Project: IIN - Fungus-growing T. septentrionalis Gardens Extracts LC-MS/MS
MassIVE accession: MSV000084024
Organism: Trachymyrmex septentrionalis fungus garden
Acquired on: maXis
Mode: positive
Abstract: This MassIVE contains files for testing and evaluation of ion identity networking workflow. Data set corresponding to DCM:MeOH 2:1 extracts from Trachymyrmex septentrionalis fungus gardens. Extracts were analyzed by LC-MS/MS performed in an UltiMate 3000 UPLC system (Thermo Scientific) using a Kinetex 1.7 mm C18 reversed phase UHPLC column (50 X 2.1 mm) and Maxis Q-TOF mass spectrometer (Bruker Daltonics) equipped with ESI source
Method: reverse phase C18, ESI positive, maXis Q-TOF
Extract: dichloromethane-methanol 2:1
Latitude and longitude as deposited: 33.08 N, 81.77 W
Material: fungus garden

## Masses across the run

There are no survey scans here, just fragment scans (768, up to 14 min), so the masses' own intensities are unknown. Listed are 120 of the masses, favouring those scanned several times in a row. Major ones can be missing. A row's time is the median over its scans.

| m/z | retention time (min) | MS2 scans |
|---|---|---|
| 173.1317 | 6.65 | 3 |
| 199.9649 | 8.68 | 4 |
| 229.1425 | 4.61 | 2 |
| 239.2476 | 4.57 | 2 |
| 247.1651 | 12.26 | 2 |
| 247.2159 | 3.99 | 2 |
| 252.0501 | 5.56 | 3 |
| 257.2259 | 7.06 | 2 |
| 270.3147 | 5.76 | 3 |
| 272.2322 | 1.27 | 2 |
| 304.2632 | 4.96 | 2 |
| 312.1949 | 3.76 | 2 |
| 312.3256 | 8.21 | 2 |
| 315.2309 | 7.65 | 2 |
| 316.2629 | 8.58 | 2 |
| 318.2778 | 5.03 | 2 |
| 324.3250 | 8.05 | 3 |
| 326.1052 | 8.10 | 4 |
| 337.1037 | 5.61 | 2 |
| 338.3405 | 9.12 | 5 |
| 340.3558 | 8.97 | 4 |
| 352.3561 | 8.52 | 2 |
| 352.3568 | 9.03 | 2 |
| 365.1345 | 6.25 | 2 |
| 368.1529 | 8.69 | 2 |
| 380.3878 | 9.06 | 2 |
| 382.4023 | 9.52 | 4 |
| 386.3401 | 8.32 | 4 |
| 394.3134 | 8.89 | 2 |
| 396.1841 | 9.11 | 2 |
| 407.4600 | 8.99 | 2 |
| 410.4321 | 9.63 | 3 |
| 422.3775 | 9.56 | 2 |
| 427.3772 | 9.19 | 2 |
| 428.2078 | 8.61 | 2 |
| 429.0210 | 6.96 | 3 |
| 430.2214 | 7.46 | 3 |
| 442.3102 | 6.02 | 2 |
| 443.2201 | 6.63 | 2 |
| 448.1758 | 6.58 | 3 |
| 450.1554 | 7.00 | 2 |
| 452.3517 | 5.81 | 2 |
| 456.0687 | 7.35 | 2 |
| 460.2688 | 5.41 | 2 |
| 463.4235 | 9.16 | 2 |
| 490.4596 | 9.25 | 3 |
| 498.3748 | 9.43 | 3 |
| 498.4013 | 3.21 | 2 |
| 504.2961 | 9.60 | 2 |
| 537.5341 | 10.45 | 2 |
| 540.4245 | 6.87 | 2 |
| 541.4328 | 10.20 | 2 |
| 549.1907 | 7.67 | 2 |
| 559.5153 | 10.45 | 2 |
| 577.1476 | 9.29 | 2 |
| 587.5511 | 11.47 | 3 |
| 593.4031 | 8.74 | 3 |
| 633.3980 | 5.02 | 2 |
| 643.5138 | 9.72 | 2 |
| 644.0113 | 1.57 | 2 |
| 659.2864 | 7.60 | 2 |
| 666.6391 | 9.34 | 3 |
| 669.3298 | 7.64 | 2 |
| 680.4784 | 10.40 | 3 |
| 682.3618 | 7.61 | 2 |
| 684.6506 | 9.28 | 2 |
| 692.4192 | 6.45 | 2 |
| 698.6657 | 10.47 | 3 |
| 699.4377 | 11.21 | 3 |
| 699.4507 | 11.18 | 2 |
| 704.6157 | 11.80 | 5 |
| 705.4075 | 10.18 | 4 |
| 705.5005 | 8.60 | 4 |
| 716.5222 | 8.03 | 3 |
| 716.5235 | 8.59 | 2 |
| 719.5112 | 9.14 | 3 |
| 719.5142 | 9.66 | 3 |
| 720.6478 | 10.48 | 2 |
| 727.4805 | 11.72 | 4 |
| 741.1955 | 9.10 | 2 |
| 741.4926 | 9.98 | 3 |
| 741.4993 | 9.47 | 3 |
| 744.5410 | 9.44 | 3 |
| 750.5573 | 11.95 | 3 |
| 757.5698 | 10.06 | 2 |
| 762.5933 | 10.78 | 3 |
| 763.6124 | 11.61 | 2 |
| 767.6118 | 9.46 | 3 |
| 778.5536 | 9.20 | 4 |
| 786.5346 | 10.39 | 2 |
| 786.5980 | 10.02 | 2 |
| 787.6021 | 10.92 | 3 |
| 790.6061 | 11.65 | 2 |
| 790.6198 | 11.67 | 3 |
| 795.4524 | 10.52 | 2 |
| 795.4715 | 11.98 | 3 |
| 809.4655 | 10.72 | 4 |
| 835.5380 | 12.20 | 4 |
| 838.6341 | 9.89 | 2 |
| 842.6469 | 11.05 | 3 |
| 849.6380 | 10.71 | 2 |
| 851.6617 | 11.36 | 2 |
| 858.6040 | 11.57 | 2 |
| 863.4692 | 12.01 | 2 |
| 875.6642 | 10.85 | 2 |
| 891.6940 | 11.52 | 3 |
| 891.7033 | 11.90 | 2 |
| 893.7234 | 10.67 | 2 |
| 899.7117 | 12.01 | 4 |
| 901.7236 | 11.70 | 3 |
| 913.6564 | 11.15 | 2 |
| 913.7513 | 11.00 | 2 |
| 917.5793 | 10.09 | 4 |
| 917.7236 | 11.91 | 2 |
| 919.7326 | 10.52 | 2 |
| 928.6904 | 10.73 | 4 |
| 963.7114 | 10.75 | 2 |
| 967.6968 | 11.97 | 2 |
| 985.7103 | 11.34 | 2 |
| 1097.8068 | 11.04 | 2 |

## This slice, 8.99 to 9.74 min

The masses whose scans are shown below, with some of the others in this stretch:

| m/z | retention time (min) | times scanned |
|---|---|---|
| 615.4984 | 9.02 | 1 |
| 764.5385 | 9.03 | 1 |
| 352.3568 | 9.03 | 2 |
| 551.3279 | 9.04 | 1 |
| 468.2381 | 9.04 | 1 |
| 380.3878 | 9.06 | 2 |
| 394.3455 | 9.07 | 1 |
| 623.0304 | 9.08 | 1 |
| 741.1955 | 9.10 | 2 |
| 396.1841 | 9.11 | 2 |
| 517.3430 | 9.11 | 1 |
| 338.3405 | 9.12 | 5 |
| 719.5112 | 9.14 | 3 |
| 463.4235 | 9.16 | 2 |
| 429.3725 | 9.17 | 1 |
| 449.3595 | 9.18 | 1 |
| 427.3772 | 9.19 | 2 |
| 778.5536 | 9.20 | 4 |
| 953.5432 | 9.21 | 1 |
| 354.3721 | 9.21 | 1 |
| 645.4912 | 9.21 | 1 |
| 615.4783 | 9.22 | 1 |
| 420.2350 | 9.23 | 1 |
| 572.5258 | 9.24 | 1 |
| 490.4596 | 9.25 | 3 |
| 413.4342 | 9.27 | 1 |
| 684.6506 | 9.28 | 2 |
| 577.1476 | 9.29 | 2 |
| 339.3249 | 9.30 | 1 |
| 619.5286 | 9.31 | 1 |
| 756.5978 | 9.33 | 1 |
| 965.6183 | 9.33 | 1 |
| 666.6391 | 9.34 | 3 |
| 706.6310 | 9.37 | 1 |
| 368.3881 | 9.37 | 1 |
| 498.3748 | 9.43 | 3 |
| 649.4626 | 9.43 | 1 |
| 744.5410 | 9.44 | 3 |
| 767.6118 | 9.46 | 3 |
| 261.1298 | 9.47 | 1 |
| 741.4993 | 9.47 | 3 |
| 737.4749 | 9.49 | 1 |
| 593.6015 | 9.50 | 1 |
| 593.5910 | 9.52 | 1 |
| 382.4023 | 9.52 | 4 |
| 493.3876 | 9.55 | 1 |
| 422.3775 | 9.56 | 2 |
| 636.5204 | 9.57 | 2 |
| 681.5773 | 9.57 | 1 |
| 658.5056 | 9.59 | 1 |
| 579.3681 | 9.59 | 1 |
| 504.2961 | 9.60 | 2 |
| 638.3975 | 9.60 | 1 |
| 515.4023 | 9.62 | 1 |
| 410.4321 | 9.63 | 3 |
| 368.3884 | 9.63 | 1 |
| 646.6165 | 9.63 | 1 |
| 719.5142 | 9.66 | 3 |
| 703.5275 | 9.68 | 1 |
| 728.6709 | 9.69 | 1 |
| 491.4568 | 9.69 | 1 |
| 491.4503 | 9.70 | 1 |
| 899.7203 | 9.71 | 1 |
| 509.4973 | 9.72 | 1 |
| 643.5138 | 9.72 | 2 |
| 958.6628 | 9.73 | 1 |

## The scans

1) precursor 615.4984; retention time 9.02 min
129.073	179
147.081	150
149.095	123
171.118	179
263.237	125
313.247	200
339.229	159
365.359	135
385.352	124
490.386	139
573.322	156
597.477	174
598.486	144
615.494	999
Composition C39H67O5+; not identified further. This scan alone may not settle the call.

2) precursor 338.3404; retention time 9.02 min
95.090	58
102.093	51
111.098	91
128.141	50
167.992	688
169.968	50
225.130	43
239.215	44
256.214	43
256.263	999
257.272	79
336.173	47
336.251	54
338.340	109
Fragments: 256.263 C16H34NO+, 102.093 C5H12NO+. Ion formula probably C22H44NO+. Estimated probability 0.78.

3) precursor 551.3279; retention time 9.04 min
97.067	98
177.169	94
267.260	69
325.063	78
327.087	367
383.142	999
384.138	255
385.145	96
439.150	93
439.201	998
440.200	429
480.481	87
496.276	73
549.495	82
Fragment formulas: 439.201 C26H32O4P+, 383.142 C22H24O4P+, 325.063 C18H14O4P+. Ion formula probably C34H48O4P+. Estimated probability 0.59.

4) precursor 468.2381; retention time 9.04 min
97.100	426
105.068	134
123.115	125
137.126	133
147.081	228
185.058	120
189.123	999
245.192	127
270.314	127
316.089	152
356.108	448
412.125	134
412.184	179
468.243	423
Ion formula probably C27H34NO6+. This scan alone may not settle the call. Much of the strong signal is not assigned to this ion.

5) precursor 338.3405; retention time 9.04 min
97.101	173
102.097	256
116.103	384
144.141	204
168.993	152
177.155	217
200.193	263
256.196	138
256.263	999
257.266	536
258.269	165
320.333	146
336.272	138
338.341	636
Fragments: 320.333 C22H42N+, 256.263 C16H34NO+, 97.101 C7H13+. Ion formula probably C22H44NO+. Much of the strong signal is not assigned to this ion.

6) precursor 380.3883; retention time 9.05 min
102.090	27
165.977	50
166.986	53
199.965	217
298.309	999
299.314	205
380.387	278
Ion C25H50NO+, likely [M+H]+ of C25H49NO; structure open. Estimated probability 0.73.

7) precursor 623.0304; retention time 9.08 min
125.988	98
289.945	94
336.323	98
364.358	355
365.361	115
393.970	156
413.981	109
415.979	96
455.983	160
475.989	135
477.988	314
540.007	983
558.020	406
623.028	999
Not annotated.

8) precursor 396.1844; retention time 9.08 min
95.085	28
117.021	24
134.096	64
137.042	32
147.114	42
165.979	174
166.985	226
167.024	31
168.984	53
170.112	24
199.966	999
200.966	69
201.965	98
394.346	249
Ion formula probably C21H34NS3+. This scan alone may not settle the call. Much of the strong signal is not assigned to this ion.

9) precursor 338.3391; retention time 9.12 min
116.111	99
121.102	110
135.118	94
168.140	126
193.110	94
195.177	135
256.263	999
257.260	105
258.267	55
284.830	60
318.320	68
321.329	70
Tentatively N-cyclohexylhexadecanamide, CCCCCCCCCCCCCCCC(=O)NC1CCCCC1 or a related isomer (C22H43NO, [M+H]+). Estimated probability 0.70. Likely class: Fatty Acyls. This scan alone may not settle the call.

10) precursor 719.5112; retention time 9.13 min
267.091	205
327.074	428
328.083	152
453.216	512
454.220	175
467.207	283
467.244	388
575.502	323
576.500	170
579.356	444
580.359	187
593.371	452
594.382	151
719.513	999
Not annotated.

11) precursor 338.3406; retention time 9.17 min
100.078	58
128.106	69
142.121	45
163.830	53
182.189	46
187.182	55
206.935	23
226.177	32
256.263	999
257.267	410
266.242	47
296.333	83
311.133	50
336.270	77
Ion C22H44NO+, likely [M+H]+ of C22H43NO; structure open. This scan alone may not settle the call. Estimated probability 0.75.

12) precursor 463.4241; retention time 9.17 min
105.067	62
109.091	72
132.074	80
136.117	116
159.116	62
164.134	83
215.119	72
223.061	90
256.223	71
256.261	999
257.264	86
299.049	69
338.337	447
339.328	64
Ion formula probably C29H55N2O2+. This scan alone may not settle the call. Much of the strong signal is not assigned to this ion.

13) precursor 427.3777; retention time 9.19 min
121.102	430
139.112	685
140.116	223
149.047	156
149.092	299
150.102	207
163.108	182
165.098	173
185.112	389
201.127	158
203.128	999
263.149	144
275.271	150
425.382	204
Ion C26H51O4+, likely [M+H]+ of C26H50O4; structure open. Much of the strong signal is not assigned to this ion.

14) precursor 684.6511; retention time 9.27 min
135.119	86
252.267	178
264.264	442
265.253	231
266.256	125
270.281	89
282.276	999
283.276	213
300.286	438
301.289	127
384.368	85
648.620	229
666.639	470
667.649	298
Composition C42H86NO5+; not identified further. This scan alone may not settle the call.

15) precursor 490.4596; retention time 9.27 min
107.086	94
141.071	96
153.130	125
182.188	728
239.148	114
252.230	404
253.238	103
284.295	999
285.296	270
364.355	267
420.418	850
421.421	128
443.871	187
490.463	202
By mass alone: 141.071 C11H9+, 107.086 C8H11+.

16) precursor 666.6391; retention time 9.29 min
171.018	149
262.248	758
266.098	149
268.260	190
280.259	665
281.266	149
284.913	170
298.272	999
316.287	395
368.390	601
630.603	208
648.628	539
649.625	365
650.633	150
Ion C42H84NO4+, likely [M+H]+ of C42H83NO4; structure open. Much of the strong signal is not assigned to this ion.

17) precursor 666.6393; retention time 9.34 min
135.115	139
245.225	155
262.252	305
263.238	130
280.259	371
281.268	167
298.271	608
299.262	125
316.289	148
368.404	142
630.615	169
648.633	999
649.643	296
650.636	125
Fragments: 648.633 C42H82NO3+, 630.615 C42H80NO2+, 263.238 C18H31O+, 262.252 C18H32N+, 245.225 C18H29+. Ion C42H84NO4+, likely [M+H]+ of C42H83NO4; structure open. Estimated probability 0.74.

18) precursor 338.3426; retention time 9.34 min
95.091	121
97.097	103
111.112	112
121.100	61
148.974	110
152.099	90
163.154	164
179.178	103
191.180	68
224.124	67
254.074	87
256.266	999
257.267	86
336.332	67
Ion formula probably C22H44NO+. This scan alone may not settle the call.

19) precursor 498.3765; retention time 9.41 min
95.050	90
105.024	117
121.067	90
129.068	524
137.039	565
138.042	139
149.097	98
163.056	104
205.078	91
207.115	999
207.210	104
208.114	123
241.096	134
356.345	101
By mass alone: 149.097 C10H13O+, 95.050 C6H7O+.

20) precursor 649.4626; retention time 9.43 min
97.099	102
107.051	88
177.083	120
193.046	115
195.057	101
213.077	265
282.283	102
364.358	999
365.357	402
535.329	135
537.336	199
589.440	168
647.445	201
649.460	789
Mass differences fit C2H4O2 to 589.440.

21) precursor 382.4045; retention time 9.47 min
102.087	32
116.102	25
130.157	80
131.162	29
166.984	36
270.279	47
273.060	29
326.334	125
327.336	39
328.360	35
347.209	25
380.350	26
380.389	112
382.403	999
Composition C25H52NO+; not identified further. This scan alone may not settle the call.

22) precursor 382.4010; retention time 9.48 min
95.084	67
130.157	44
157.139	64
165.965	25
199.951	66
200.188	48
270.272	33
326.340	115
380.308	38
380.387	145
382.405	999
Ion formula probably C25H52NO+. This scan alone may not settle the call.

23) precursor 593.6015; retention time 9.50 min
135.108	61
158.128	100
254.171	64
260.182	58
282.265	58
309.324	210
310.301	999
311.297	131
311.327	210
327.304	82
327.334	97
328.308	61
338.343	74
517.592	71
Ion formula probably C38H77N2O2+. This scan alone may not settle the call.

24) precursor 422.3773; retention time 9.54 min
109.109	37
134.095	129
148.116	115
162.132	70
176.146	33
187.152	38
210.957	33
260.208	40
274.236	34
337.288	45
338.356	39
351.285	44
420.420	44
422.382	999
Ion formula probably C30H48N+.

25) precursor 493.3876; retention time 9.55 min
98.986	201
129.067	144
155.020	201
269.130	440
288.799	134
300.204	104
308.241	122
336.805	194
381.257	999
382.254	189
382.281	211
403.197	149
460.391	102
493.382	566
Ion formula probably C28H54NaO5+. This scan alone may not settle the call.

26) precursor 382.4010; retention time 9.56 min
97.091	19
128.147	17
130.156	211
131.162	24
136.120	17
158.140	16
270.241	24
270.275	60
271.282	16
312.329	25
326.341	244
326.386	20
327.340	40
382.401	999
Ion formula probably C25H52NO+. This scan alone may not settle the call.

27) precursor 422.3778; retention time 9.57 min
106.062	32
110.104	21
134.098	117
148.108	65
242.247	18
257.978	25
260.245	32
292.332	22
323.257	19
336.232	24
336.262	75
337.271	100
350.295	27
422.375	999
Ion formula probably C30H48N+.

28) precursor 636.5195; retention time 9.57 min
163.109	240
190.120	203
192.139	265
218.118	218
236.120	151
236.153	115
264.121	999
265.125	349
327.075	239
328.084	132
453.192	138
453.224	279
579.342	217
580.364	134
Not annotated.

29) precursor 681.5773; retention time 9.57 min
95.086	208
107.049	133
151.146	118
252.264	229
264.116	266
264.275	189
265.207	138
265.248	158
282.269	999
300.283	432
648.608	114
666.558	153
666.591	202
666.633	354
By mass alone: 95.086 C7H11+.

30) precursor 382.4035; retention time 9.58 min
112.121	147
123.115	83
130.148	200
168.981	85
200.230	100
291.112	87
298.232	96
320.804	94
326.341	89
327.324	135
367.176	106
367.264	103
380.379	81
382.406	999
Ion formula probably C25H52NO+. This scan alone may not settle the call.

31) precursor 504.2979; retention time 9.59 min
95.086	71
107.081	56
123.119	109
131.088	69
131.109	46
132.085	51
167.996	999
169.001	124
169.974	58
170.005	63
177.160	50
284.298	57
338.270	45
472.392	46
Ion formula probably C25H46NO7S+. Estimated probability 0.57.

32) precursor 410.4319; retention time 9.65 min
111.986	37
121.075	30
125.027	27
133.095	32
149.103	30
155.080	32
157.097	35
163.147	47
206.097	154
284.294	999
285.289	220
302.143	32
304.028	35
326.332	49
Ion C27H56NO+, likely [M+H]+ of C27H55NO; structure open. This scan alone may not settle the call. Estimated probability 0.81.
Candidates for C27H55NO [M+H]+, with the chance of each: N-nonyloctadecanamide, CCCCCCCCCCCCCCCCCC(=O)NCCCCCCCCC (0.11); N-(7-methyloctyl)octadecanamide, CCCCCCCCCCCCCCCCCC(=O)NCCCCCCC(C)C (0.03); something else (0.86)

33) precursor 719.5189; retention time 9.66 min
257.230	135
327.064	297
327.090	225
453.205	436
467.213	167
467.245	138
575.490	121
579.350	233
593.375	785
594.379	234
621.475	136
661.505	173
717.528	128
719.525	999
Ion formula probably C39H76O9P+. This scan alone may not settle the call. Much of the strong signal is not assigned to this ion.

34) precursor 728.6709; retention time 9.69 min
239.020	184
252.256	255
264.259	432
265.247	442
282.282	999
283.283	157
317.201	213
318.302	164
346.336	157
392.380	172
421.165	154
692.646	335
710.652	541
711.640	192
Ion formula probably C44H90NO6+. This scan alone may not settle the call.

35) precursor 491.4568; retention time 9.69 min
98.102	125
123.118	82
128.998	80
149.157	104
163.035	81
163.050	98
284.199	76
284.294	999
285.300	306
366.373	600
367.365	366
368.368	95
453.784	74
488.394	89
Candidate ion formulas, none certain: C31H59N2O2+, score 0.35.

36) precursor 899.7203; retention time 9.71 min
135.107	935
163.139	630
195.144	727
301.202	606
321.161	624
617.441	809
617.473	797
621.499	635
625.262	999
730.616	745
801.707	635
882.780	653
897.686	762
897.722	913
Ion formula probably C51H100N2O8P+.

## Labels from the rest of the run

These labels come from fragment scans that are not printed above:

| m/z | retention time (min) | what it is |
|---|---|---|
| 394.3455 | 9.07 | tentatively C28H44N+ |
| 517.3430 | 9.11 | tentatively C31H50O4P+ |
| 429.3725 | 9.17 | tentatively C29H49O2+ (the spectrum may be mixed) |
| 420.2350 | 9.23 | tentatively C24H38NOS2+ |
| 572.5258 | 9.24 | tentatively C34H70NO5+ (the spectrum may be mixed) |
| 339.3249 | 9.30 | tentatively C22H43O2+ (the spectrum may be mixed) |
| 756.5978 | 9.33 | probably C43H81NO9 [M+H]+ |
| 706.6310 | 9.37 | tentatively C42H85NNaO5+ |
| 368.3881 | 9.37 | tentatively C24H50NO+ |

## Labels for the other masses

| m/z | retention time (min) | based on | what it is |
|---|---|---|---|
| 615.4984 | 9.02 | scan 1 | probably C39H67O5+ |
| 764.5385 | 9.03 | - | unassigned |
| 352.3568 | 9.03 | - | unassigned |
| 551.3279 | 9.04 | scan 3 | tentatively C34H48O4P+ |
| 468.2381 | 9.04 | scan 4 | tentatively C27H34NO6+ (the spectrum may be mixed) |
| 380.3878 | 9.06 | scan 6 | probably C25H49NO [M+H]+ |
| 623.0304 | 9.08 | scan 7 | unassigned |
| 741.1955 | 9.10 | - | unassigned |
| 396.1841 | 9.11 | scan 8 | tentatively C21H34NS3+ (the spectrum may be mixed) |
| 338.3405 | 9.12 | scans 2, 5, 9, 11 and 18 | tentatively N-cyclohexylhexadecanamide or an isomer, C22H43NO [M+H]+, usually a lab contaminant |
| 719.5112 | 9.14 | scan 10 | unassigned |
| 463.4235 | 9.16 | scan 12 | tentatively C29H55N2O2+ (the spectrum may be mixed) |
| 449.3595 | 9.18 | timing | probably [M+Na]+ of the molecule that gives 427.3772 (C26H50O4) |
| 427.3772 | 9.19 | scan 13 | probably C26H50O4 [M+H]+ (the spectrum may be mixed) |
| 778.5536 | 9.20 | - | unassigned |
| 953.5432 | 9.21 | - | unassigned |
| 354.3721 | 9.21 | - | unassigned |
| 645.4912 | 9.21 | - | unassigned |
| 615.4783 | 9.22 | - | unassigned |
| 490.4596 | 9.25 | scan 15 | unassigned |
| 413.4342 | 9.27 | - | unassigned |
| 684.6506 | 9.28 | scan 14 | probably C42H86NO5+ |
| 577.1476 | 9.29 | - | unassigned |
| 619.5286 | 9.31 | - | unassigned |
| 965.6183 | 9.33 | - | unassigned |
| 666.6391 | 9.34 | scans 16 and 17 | probably C42H83NO4 [M+H]+ (the spectrum may be mixed) |
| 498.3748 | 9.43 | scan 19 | unassigned |
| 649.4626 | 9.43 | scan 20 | unassigned |
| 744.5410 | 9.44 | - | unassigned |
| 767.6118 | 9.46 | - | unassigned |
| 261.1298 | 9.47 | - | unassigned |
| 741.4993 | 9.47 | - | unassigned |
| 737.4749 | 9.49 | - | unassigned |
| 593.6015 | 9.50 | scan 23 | tentatively C38H77N2O2+ |
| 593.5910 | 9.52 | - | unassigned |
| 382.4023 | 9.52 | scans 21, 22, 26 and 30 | probably C25H52NO+ |
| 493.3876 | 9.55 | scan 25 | tentatively C28H54NaO5+ |
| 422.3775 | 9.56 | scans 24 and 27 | tentatively C30H48N+ |
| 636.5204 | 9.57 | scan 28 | unassigned |
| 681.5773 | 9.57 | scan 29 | unassigned |
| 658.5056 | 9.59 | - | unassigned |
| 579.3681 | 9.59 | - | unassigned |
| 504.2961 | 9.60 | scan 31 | tentatively C25H46NO7S+ |
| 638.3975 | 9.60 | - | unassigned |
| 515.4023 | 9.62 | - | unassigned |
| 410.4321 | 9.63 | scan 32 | probably C27H55NO [M+H]+ |
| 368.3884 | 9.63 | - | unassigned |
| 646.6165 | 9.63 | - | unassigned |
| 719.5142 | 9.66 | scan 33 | tentatively C39H76O9P+ (the spectrum may be mixed) |
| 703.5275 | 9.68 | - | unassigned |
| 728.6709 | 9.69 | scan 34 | tentatively C44H90NO6+ |
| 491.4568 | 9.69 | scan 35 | unassigned |
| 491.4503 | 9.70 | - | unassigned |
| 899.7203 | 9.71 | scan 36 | tentatively C51H100N2O8P+ |
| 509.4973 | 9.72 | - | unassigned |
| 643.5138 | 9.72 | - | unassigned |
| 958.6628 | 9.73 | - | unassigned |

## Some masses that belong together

- At 9.19 min, 2 masses probably come from one molecule, C26H50O4: 427.3772 [M+H]+ and 449.3595 [M+Na]+.